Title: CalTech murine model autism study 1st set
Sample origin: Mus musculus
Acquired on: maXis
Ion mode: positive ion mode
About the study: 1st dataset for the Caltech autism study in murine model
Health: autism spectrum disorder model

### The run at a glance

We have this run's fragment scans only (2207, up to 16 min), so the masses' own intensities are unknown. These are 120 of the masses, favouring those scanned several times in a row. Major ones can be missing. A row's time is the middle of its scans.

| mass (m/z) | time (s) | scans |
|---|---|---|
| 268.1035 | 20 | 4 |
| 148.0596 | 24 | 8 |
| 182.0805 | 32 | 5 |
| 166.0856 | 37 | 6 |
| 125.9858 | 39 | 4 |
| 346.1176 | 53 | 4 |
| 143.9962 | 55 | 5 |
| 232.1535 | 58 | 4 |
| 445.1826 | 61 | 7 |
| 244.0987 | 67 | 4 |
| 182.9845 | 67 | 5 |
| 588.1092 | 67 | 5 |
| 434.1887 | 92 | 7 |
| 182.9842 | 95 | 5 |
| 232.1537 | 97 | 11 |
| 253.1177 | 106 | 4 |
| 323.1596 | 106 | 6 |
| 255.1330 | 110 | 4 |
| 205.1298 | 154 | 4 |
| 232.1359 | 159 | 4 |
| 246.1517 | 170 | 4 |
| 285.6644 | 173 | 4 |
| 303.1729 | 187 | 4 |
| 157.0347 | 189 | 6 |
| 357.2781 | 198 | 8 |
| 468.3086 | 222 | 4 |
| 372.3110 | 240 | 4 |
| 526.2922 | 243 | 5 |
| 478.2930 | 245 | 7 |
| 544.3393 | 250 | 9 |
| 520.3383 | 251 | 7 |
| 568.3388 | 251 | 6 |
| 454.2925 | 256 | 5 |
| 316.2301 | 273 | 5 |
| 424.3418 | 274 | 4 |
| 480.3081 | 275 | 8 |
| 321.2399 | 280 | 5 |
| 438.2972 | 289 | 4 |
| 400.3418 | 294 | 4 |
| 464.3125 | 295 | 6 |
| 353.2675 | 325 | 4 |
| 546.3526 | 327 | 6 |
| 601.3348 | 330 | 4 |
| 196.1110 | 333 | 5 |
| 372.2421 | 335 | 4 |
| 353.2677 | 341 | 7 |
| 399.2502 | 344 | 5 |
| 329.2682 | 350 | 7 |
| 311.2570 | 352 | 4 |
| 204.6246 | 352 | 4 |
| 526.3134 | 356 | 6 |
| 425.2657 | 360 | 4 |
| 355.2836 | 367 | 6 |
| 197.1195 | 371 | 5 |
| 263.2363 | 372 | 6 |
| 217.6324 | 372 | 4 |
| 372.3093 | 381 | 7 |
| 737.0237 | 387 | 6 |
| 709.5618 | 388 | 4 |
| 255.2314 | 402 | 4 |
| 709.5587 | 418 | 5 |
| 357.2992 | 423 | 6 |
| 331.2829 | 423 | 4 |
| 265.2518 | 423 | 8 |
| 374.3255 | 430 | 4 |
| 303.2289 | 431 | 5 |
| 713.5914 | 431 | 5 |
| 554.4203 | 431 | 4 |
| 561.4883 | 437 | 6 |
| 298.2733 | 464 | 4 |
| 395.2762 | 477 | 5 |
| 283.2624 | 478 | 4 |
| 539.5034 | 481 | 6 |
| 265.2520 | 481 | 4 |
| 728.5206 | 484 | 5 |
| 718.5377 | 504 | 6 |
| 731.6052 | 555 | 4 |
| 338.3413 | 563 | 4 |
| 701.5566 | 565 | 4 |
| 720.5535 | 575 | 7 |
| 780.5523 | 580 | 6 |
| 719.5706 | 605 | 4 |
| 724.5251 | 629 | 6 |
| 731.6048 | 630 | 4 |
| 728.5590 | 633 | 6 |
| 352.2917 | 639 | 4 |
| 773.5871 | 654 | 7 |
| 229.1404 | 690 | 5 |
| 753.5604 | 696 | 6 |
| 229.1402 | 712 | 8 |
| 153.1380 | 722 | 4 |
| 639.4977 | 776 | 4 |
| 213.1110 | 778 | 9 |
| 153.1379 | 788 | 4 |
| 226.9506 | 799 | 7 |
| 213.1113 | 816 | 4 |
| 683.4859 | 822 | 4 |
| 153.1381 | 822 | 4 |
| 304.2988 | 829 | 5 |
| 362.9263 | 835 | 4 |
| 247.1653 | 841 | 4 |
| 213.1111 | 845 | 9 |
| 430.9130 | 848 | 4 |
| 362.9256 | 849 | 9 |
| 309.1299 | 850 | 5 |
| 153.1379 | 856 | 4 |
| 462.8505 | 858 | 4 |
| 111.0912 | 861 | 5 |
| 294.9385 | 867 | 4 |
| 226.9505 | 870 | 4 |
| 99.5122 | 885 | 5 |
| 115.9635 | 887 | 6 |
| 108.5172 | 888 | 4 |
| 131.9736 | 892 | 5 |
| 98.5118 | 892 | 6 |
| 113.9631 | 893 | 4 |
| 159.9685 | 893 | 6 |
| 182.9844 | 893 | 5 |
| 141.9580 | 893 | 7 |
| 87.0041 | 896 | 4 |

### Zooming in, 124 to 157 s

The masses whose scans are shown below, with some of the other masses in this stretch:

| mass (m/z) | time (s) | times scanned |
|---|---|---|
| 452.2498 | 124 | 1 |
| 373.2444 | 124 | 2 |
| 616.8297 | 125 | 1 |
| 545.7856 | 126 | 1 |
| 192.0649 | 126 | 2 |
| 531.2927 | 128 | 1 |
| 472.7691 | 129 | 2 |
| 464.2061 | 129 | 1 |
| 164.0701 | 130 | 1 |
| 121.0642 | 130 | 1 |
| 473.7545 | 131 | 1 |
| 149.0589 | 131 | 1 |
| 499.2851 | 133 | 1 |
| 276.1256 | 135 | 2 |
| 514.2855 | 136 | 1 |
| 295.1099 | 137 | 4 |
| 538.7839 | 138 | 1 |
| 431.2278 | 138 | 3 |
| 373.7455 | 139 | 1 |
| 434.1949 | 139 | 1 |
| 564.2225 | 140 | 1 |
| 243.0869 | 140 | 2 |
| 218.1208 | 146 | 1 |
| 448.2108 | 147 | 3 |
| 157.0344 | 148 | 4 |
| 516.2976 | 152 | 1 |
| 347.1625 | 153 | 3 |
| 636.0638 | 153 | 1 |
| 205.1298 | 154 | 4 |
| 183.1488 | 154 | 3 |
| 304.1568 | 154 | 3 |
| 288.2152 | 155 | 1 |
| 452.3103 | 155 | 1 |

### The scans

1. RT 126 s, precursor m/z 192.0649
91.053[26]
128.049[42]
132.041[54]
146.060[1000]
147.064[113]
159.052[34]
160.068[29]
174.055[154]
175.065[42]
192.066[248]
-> Likely formula C10H9NO3 ([M+H]+, ion C10H10NO3+). A better scan would help confirm this.
Peak assignments: 128.049 C9H6N+ loss of CH2O2 + H2O; 146.060 C9H8NO+ loss of CH2O2; 174.055 C10H8NO2+ loss of H2O; 192.066 C10H10NO3+ precursor

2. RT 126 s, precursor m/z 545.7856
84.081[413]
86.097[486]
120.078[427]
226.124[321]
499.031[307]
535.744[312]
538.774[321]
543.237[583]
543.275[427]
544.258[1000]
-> Fragments with one fitting formula: 86.097 C5H12N+, 84.081 C5H10N+. Formula: undetermined. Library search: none.

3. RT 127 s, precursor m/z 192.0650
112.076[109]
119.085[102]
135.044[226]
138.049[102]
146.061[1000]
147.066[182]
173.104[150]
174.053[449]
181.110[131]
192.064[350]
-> [M+H]+ of C10H9NO3, probably (2-oxo-2,3-dihydro-1H-indol-3-yl)acetic acid, O=C(O)CC1C(O)=Nc2ccccc21.
Possible structures for C10H9NO3 [M+H]+ (probability): (2-oxo-2,3-dihydro-1H-indol-3-yl)acetic acid, O=C(O)CC1C(O)=Nc2ccccc21 74%; 4-hydroxy-1,2-dihydroquinoline-2-carboxylic acid, O=C(O)C1C=C(O)c2ccccc2N1 3%; something else 23%
Peak assignments: 135.044 C8H7O2+ loss of C2H3NO; 146.061 C9H8NO+ loss of CH2O2; 174.053 C10H8NO2+ loss of H2O; 192.064 C10H10NO3+ precursor

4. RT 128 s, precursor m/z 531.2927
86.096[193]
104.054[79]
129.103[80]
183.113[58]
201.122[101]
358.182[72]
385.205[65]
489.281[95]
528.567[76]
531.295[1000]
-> Precursor loses C2H2O to 489.281. Fragments with one fitting formula: 129.103 C6H13N2O+, 86.096 C5H12N+. Formula: undetermined. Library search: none.

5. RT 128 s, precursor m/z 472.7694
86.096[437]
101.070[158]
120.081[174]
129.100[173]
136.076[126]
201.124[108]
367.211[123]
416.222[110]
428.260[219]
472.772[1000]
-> Fragments with one fitting formula: 120.081 C8H10N+, 101.070 C4H9N2O+, 86.096 C5H12N+. Formula: undetermined. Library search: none.

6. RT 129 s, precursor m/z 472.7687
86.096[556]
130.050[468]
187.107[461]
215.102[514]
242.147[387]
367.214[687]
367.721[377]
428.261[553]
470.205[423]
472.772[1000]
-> Fragments with one fitting formula: 130.050 C5H8NO3+, 86.096 C5H12N+. Formula: undetermined. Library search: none.

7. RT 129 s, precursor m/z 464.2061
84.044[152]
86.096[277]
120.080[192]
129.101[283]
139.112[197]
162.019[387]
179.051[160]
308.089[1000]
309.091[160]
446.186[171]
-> [M+H]+ of C19H33N3O8S; a weak lead is 4-hydroxynonenal glutathione, CCCCCC(O)C(CC=O)SCC(NC(=O)CCC(N)C(=O)O)C(=O)NCC(=O)O or something close to it.
Peak assignments: 84.044 C4H6NO+; 86.096 C5H12N+; 120.080 C8H10N+; 129.101 C6H13N2O+; 139.112 C9H15O+; 179.051 C10H11OS+; 308.089 C10H18N3O6S+

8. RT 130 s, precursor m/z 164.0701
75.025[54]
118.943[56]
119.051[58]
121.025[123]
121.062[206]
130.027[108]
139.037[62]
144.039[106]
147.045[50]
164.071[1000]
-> Ion formula probably C9H10NO2+.

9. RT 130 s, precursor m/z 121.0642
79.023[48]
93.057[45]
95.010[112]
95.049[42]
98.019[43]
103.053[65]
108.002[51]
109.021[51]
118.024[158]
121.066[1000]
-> Ion formula probably C8H9O+.

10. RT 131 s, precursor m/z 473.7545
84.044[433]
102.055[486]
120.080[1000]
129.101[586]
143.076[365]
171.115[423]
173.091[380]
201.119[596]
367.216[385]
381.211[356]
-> Fragments with one fitting formula: 120.080 C8H10N+, 102.055 C4H8NO2+, 84.044 C4H6NO+. Formula: undetermined. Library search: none.

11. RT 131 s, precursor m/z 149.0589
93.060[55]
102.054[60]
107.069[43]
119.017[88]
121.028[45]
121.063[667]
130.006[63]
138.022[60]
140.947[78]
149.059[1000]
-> Precursor loses CO to 121.063. Formula: undetermined. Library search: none.

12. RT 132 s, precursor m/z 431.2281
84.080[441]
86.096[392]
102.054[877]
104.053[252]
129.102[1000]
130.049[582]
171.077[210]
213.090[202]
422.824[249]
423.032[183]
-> Fragments with one fitting formula: 130.049 C5H8NO3+, 129.102 C6H13N2O+, 102.054 C4H8NO2+, 86.096 C5H12N+, 84.080 C5H10N+. Formula: undetermined. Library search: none.

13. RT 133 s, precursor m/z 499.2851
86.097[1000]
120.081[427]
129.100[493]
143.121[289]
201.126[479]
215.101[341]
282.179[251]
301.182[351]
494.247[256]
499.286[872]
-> Fragments with one fitting formula: 120.081 C8H10N+, 86.097 C5H12N+. Formula: undetermined. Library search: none.

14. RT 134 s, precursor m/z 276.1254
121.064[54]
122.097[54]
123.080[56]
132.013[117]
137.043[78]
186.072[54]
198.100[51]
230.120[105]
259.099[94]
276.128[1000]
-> Precursor loses NH3 to 259.099, CH2O2 to 230.120. Formula: undetermined. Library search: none.

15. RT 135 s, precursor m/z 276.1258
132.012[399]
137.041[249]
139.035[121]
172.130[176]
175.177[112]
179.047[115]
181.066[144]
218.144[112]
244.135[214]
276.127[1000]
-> Formula: undetermined. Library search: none.

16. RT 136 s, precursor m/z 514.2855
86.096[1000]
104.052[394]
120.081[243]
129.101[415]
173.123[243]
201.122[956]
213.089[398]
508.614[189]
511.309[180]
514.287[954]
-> Fragments with one fitting formula: 120.081 C8H10N+, 86.096 C5H12N+. Formula: undetermined. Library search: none.

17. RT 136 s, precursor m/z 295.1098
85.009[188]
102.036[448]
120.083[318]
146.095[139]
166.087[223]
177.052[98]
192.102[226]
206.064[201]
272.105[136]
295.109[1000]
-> Ion formula probably C14H19N2O3S+. A better scan would help confirm this.

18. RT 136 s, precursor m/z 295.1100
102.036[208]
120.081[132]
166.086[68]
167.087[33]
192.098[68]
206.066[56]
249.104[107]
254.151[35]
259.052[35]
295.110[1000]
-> Ion formula probably C14H19N2O3S+. A better scan would help confirm this.

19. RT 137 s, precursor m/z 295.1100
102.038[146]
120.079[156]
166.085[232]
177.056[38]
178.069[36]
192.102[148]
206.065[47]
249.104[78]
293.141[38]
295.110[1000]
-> Likely formula C14H18N2O3S ([M+H]+, ion C14H19N2O3S+). Class: Carboxylic acids and derivatives.
Possible structures for C14H18N2O3S [M+H]+ (probability): CC1NC(C(=O)NC(Cc2ccccc2)C(=O)O)CS1 14%; something else 86%
Peak assignments: 102.038 C4H8NS+; 120.079 C8H10N+; 166.085 C9H12NO2+; 177.056 C13H7N+•; 192.102 C11H14NO2+; 249.104 C13H17N2OS+ loss of CH2O2; 295.110 C14H19N2O3S+ precursor

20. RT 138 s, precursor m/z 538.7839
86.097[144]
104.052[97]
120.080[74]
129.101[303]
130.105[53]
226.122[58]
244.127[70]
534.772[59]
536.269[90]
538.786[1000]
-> Fragments with one fitting formula: 120.080 C8H10N+, 86.097 C5H12N+. Formula: undetermined. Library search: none.

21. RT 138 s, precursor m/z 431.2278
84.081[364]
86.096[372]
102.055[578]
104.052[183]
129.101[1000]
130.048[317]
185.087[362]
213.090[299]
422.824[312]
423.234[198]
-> Fragments with one fitting formula: 102.055 C4H8NO2+, 86.096 C5H12N+, 84.081 C5H10N+. Formula: undetermined. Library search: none.

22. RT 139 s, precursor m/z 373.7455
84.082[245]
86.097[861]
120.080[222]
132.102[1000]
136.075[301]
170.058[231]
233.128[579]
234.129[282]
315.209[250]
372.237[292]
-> Fragments with one fitting formula: 132.102 C6H14NO2+, 120.080 C8H10N+, 86.097 C5H12N+. Formula: undetermined. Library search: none.

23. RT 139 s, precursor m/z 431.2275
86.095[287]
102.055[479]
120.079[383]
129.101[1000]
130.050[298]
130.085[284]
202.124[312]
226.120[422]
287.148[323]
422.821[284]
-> Fragments with one fitting formula: 130.050 C5H8NO3+, 102.055 C4H8NO2+, 86.095 C5H12N+. Formula: undetermined. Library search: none.

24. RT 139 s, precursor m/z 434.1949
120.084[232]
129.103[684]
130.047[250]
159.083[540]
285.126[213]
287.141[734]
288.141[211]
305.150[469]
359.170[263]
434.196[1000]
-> Fragments with one fitting formula: 129.103 C6H13N2O+. Formula: undetermined. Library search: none.

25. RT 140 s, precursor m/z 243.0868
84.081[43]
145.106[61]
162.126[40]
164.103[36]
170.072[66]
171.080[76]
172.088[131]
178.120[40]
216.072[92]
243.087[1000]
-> Ion formula probably C12H11N4O2+.

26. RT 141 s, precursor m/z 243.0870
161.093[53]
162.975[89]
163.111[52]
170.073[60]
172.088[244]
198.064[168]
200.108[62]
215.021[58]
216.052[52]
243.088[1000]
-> Ion formula probably C12H11N4O2+.

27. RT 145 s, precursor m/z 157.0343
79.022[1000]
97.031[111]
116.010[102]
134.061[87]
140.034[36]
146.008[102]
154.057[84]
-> Ion formula probably C4H13O2S2+. A better scan would help confirm this.
Peak assignments: 79.022 C2H7OS+ loss of C2H6OS

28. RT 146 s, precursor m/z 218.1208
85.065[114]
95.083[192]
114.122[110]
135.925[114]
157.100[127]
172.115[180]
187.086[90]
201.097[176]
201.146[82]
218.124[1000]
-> Precursor loses CH2O2 to 172.115. Formula: undetermined. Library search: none.

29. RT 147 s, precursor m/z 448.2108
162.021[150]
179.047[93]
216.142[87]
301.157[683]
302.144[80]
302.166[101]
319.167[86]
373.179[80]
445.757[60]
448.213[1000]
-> Precursor loses C2H5NO2 to 373.179, C5H7NO3 to 319.167. Formula: undetermined. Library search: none.

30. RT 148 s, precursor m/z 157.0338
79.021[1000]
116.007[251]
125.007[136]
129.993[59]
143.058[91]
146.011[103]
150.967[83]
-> Ion formula probably C4H13O2S2+.
Peak assignments: 79.021 C2H7OS+ loss of C2H6OS

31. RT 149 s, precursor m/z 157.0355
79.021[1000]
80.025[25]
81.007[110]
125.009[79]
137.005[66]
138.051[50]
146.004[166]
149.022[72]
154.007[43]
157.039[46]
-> The ion is C4H13O2S2+.
Peak assignments: 79.021 C2H7OS+ loss of C2H6OS; 125.009 C3H9OS2+ loss of CH4O

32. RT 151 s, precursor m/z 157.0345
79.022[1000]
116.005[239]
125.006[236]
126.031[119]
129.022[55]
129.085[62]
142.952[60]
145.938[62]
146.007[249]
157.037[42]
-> The ion is C4H13O2S2+. A better scan would help confirm this.

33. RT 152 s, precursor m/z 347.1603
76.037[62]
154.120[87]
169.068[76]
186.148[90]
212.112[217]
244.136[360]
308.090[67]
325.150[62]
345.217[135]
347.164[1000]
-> Formula: undetermined. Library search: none.

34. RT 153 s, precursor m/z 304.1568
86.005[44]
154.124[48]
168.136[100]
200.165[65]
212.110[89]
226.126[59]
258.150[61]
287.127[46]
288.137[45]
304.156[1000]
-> Precursor loses CH2O2 to 258.150. Formula: undetermined. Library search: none.

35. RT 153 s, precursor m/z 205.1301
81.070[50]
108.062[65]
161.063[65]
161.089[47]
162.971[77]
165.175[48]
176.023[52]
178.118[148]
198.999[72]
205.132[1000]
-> The ion is C10H18N2NaO+. This ion alone may not settle the call.

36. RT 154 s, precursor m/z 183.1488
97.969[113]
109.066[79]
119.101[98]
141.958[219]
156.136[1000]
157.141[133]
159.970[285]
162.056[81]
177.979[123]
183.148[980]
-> The ion is C10H19N2O+. A better scan would help confirm this. Much of the strong signal is not assigned to this ion.

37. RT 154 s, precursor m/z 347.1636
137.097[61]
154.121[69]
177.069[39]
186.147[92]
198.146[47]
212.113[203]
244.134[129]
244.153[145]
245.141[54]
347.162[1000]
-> Formula: undetermined. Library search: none.

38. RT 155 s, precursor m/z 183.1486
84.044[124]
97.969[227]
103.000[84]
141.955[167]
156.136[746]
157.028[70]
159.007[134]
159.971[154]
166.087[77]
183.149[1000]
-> The ion is C10H19N2O+. A better scan would help confirm this. Much of the strong signal is not assigned to this ion.

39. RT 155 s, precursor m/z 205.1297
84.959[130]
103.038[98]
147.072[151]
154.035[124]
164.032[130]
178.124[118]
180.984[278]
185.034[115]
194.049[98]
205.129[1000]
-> Ion formula probably C10H18N2NaO+. This ion alone may not settle the call.

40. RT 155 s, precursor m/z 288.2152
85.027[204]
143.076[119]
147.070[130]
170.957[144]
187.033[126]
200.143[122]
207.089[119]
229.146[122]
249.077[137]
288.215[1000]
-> Ion formula probably C15H30NO4+. A better scan would help confirm this.

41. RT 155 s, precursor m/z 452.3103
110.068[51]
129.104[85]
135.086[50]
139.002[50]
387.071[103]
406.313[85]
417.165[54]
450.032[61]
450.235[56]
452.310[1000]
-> Ion formula probably C24H42N3O5+. This spectrum alone may not be enough to confirm it.

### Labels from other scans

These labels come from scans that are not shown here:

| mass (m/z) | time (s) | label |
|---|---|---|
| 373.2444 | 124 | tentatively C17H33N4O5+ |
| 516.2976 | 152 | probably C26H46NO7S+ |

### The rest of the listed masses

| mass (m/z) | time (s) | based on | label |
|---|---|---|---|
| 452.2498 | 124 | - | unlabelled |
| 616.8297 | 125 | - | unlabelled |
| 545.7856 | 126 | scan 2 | unlabelled |
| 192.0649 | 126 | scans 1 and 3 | likely (2-oxo-2,3-dihydro-1H-indol-3-yl)acetic acid, C10H9NO3 [M+H]+ |
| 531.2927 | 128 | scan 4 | unlabelled |
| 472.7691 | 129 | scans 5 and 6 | unlabelled |
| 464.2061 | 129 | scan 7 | tentatively 4-hydroxynonenal glutathione or an isomer, C19H33N3O8S [M+H]+ |
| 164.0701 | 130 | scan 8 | tentatively C9H10NO2+ |
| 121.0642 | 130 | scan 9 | tentatively C8H9O+ |
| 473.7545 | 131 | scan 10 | unlabelled |
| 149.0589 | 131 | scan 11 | unlabelled |
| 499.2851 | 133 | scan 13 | unlabelled |
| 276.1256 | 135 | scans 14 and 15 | unlabelled |
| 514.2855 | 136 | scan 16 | unlabelled |
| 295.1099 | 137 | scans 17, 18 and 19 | probably C14H18N2O3S [M+H]+ |
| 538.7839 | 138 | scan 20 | unlabelled |
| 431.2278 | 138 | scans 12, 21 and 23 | unlabelled |
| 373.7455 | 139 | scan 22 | unlabelled |
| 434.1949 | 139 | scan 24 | unlabelled |
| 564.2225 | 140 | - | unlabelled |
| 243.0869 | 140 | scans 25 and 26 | tentatively C12H11N4O2+ |
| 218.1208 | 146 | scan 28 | unlabelled |
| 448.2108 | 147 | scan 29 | unlabelled |
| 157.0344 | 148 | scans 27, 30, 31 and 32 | tentatively C4H13O2S2+ |
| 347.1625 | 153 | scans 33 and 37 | unlabelled |
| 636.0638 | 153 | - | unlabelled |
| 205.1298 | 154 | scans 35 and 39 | probably C10H18N2NaO+ |
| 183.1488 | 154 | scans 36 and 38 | probably C10H19N2O+ (the spectrum may be mixed) |
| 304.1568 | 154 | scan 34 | unlabelled |
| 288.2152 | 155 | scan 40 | tentatively C15H30NO4+ |
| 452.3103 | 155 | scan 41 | tentatively C24H42N3O5+ |